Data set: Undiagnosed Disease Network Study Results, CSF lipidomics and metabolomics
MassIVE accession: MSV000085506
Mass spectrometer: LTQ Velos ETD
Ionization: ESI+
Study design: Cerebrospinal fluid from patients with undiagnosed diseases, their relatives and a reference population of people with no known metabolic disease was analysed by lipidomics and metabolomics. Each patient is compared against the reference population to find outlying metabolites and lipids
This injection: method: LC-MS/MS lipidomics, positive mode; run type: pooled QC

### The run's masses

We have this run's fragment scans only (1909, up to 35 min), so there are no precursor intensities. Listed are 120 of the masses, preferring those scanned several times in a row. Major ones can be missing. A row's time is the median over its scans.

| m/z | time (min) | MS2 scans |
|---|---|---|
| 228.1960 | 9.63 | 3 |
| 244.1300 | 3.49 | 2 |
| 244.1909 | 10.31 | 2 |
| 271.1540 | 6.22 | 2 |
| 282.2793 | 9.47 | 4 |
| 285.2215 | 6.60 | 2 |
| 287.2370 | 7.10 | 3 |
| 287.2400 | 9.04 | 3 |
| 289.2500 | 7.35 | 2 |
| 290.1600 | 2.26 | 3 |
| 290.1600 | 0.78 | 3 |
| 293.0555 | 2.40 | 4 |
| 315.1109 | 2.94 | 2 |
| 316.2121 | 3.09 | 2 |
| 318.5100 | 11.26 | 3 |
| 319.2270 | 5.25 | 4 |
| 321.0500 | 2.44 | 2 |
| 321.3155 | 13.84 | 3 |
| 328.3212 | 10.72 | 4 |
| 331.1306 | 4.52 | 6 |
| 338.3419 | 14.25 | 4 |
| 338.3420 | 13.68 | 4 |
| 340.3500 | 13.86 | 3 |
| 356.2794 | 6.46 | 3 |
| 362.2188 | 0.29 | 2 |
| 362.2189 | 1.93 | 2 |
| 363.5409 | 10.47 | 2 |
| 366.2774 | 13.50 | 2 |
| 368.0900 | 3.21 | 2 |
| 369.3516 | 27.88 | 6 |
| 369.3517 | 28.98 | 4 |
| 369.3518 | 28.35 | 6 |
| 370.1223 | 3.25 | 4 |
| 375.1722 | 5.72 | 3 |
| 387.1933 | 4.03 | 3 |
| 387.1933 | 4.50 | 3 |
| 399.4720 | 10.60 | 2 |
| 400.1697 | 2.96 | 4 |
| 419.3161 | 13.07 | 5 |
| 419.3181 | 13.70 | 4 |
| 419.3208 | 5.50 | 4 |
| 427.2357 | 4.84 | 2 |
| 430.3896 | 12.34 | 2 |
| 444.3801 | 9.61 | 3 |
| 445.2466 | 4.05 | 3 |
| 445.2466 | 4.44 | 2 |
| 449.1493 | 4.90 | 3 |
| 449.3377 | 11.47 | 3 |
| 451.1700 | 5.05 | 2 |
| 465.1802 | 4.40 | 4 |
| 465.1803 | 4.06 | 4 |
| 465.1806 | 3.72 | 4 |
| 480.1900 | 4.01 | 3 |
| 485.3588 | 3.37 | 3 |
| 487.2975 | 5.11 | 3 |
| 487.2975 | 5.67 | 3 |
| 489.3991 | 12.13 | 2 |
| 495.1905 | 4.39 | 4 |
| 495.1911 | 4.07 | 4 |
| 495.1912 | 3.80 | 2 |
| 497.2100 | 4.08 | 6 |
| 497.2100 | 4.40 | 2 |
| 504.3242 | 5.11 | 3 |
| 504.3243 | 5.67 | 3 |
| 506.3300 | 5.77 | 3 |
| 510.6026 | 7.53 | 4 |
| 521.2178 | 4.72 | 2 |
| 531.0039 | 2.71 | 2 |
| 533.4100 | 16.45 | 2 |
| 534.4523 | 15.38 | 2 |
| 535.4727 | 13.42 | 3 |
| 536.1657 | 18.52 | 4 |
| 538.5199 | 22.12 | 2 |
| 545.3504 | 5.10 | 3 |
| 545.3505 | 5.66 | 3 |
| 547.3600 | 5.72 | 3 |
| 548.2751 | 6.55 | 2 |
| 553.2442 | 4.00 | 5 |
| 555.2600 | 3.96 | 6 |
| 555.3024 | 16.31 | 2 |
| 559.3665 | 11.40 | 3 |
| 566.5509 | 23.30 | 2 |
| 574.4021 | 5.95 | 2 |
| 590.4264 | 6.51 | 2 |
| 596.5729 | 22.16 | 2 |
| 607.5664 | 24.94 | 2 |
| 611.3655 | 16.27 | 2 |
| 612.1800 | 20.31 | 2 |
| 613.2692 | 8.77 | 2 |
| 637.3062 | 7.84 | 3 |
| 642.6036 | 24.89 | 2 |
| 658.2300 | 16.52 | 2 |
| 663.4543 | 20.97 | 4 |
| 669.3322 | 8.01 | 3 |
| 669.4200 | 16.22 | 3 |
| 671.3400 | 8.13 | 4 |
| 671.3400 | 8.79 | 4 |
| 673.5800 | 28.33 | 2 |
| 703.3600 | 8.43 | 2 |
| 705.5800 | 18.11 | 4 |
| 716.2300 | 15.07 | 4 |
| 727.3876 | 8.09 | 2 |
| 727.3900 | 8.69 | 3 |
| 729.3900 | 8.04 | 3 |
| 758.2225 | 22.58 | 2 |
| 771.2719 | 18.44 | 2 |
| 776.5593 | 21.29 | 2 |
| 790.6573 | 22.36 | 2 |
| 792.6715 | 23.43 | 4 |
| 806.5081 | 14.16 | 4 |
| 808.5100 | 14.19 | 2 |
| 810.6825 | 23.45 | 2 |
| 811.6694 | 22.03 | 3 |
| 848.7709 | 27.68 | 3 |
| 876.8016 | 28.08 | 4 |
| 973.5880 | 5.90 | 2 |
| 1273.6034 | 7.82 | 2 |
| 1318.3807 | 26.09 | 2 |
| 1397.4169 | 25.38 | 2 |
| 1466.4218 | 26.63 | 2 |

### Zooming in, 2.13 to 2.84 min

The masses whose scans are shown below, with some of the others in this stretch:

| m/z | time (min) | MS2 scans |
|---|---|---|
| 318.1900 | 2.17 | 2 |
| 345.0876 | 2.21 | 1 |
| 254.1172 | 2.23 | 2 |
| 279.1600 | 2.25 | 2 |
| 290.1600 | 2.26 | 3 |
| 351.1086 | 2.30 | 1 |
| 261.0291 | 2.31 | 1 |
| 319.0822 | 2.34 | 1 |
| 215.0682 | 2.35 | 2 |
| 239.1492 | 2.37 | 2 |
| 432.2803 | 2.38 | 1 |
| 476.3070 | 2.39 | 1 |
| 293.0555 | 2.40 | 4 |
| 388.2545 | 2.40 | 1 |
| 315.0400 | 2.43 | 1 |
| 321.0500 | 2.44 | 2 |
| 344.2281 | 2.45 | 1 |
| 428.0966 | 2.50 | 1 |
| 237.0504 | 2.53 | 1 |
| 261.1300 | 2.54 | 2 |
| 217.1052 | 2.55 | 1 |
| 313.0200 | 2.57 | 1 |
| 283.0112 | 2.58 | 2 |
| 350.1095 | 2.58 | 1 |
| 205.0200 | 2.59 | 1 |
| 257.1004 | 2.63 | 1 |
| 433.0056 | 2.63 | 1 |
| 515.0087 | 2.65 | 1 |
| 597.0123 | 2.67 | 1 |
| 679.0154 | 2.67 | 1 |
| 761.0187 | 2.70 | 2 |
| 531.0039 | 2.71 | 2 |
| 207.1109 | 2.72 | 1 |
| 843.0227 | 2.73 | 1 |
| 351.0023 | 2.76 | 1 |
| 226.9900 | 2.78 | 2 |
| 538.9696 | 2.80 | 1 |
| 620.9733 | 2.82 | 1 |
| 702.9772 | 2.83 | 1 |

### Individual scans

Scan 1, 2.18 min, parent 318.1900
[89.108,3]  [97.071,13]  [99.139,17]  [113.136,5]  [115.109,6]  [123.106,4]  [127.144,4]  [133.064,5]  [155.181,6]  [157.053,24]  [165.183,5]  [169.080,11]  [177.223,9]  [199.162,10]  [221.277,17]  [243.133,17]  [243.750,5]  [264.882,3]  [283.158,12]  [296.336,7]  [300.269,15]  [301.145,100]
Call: Ion formula C15H28NO6+; adduct and structure open. This scan alone may not settle the call. Much of the strong signal is not assigned to this ion.

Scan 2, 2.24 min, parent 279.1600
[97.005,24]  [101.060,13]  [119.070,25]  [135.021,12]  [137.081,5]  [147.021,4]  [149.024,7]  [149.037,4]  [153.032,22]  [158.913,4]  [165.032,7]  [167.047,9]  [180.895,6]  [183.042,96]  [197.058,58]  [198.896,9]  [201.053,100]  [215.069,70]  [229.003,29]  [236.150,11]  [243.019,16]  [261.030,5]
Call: Best ion formula, uncertain: C16H23O4+. This scan alone may not settle the call. Much of the strong signal is not assigned to this ion.

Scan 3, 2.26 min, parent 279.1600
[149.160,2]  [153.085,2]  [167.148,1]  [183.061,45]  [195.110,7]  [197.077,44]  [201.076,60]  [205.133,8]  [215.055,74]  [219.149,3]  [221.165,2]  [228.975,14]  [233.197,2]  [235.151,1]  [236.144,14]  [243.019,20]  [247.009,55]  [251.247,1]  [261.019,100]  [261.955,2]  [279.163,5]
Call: Best ion formula, uncertain: C16H23O4+. This scan alone may not settle the call. Much of the strong signal is not assigned to this ion.

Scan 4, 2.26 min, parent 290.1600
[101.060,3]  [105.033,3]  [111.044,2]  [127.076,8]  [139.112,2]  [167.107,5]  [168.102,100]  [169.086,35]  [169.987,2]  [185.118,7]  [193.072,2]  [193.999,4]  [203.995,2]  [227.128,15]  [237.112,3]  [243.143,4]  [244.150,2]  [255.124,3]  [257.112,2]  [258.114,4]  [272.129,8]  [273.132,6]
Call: Ion formula C13H24NO6+; adduct and structure open. This scan alone may not settle the call. Confidence 0.95.
Peak formulas, by exact mass: 127.076 C7H11O2+ | 167.107 C10H15O2+ | 168.102 C9H14NO2+ | 169.086 C9H13O3+ | 185.118 C10H17O3+ | 227.128 C12H19O4+ loss of CH5NO2

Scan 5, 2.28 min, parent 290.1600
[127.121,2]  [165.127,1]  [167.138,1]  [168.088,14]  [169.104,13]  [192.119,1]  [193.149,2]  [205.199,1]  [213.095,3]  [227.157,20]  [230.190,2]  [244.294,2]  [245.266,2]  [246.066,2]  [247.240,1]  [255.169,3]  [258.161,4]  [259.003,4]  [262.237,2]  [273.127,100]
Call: Ion formula C13H24NO6+; adduct and structure open. This scan alone may not settle the call. Much of the strong signal is not assigned to this ion.

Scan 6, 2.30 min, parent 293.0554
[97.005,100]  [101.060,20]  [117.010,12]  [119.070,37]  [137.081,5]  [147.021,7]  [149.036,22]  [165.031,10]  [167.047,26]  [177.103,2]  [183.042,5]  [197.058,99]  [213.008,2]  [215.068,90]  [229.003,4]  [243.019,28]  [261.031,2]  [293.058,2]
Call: Small ions: 137.081 C5H13O4+, 119.070 C5H11O3+, 101.060 C5H9O2+. Ranked ion formulas (unconfirmed): C7H19O8P2+ 0.28; C12H15NaO5P+ 0.08.

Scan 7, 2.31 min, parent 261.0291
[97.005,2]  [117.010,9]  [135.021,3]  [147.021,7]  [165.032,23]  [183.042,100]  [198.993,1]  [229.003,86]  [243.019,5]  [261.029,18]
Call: Likely metal adduct ion. Confidence 0.72.

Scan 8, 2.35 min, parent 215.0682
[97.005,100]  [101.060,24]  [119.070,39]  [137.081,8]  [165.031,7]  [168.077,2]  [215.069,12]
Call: Best ion formula, uncertain: C6H16O6P+. Confidence 0.68. Likely class: Organic phosphonic acids and derivatives.
Peak formulas, by exact mass: 97.005 CH6O3P+ | 101.060 C5H9O2+ | 119.070 C5H11O3+ loss of CH5O3P | 165.031 C5H10O4P+ | 215.069 C6H16O6P+ precursor

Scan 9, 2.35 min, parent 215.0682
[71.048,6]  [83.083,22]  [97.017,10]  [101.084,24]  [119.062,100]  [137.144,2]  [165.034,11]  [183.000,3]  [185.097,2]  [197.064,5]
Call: Best ion formula, uncertain: C11H12NaO3+. This scan alone may not settle the call. Much of the strong signal is not assigned to this ion.

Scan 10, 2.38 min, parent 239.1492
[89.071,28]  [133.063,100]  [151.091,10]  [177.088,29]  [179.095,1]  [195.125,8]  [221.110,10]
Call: Ion formula C10H23O6+; adduct and structure open. This scan alone may not settle the call. Much of the strong signal is not assigned to this ion.

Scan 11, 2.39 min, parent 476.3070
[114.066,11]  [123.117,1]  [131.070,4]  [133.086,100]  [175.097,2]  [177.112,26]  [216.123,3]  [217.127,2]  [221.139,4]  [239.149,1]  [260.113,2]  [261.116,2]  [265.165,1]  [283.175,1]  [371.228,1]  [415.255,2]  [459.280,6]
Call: Likely decaethylene glycol, OCCOCCOCCOCCOCCOCCOCCOCCOCCOCCO (C20H42O11, [M+NH4]+). Confidence 0.85.
Peak formulas, by exact mass: 133.086 C6H13O3+ from *CCOCCOCCO | 177.112 C8H17O4+ from *CCOCCOCCOCCO | 459.280 C20H43O11+ loss of NH3
Chance of each structure for C20H42O11 [M+NH4]+: decaethylene glycol, OCCOCCOCCOCCOCCOCCOCCOCCOCCOCCO (0.85) | none of these (0.15)

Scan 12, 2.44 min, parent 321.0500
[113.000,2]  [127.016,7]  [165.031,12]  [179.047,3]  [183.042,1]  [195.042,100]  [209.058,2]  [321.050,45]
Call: Ranked ion formulas (unconfirmed): C8H19O9P2+ 0.87. Top candidate: [M+H]+ of C8H18O9P2. Assuming C8H19O9P2+: assigned product ions: 195.042 C6H12O5P+, 165.031 C5H10O4P+, 127.016 C2H8O4P+.

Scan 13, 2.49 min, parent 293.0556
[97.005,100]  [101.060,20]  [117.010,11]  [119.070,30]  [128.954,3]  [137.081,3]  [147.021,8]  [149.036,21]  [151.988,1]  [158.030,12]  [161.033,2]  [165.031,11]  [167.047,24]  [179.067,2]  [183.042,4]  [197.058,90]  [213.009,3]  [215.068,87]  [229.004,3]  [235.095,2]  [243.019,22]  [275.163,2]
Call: Small ions: 119.070 C5H11O3+, 101.060 C5H9O2+. Ranked ion formulas (unconfirmed): C7H19O8P2+ 0.11.

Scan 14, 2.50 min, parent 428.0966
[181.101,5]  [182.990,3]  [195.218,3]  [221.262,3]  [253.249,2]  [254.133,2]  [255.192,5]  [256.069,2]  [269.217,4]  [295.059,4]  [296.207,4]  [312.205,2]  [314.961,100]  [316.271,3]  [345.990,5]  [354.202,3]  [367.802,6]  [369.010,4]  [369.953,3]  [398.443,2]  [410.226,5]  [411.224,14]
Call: Best ion formula, uncertain: C21H23BrN3O2+. This scan alone may not settle the call.

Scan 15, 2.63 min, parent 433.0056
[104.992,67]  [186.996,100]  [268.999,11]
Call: Probably not a sample metabolite as such: salt cluster ion, C10H15O10Na6+. Confidence 0.87.

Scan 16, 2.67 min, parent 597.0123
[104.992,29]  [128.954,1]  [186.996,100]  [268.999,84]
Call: Probably not a sample metabolite as such: salt cluster ion, C14H21O14Na8+. Confidence 0.94.

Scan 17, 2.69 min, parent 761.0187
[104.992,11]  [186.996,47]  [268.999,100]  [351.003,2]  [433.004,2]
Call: Probably not a sample metabolite as such: salt cluster ion, C18H27O18Na10+. Confidence 0.85.

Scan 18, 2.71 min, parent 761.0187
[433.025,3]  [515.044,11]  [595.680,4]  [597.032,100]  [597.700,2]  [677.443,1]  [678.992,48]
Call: Probably not a sample metabolite as such: salt cluster ion, C18H27O18Na10+. This scan alone may not settle the call. Confidence 0.84.

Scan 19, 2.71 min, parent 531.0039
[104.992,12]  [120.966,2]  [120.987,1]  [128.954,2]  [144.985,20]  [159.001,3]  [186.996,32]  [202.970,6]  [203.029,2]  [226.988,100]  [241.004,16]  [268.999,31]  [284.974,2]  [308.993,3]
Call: Likely inorganic or metal-containing ion. This scan alone may not settle the call. Confidence 0.66.

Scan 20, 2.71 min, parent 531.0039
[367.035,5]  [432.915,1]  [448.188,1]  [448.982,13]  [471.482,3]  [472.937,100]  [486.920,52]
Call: Likely inorganic or metal-containing ion. Confidence 0.65.

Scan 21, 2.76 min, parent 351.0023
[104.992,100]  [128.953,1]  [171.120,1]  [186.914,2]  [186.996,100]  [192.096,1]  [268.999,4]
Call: Probably not a sample metabolite as such: salt cluster ion, C8H12O8Na5+. Confidence 0.97.

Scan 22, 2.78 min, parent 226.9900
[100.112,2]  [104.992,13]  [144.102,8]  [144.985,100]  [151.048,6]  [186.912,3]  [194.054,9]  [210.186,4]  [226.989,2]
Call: Likely inorganic or metal-containing ion. This scan alone may not settle the call. Confidence 0.75.

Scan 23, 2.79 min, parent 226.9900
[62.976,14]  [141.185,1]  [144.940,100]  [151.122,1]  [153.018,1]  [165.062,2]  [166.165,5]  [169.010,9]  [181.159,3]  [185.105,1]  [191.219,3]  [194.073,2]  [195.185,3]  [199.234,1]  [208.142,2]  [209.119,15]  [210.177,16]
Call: Likely inorganic or metal-containing ion. This scan alone may not settle the call. Confidence 0.51.

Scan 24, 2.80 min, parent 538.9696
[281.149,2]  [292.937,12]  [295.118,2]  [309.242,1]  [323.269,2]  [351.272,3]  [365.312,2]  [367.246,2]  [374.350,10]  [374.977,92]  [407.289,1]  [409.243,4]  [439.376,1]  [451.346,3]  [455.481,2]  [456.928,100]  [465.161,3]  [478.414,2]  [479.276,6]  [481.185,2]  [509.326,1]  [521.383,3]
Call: Likely inorganic or metal-containing ion. This scan alone may not settle the call. Confidence 0.78.

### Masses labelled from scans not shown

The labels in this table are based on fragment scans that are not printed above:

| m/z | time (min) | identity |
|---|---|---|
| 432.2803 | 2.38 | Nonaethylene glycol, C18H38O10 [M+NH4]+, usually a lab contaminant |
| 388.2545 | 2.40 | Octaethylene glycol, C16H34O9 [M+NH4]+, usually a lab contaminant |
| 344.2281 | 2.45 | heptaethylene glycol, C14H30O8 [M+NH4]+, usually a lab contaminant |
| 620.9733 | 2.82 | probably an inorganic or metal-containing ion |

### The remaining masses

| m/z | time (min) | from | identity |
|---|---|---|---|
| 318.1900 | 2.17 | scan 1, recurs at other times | probably C15H28NO6+ (the spectrum may be mixed) (perhaps background, or a peak's tail) |
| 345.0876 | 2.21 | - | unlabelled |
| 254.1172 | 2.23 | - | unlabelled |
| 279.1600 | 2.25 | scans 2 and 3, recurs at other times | tentatively C16H23O4+ (the spectrum may be mixed) (perhaps background, or a peak's tail) |
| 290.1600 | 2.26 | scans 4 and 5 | probably C13H24NO6+ |
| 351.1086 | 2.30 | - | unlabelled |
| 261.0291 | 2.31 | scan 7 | probably a metal adduct ion |
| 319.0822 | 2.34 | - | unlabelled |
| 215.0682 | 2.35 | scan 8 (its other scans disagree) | tentatively C6H16O6P+ |
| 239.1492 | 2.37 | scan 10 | probably C10H23O6+ (the spectrum may be mixed) |
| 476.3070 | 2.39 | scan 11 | likely decaethylene glycol, C20H42O11 [M+NH4]+, usually a lab contaminant |
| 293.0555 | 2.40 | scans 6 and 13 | unlabelled |
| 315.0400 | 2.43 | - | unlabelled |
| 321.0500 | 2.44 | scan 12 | unlabelled |
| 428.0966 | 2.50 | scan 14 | tentatively C21H23BrN3O2+ |
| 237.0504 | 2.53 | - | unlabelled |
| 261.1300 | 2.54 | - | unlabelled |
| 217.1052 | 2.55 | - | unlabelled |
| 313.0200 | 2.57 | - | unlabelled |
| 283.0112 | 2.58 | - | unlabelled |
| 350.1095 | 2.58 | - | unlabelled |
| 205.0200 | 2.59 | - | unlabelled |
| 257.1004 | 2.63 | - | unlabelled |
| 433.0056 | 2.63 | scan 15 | probably a salt cluster ion |
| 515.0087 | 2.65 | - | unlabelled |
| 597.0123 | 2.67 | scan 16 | probably a salt cluster ion |
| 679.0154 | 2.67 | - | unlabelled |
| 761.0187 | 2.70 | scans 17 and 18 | probably a salt cluster ion |
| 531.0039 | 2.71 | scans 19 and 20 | probably an inorganic or metal-containing ion |
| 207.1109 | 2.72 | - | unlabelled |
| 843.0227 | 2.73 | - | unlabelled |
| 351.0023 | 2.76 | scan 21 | probably a salt cluster ion |
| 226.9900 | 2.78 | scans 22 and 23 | probably an inorganic or metal-containing ion |
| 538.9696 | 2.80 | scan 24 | probably an inorganic or metal-containing ion |
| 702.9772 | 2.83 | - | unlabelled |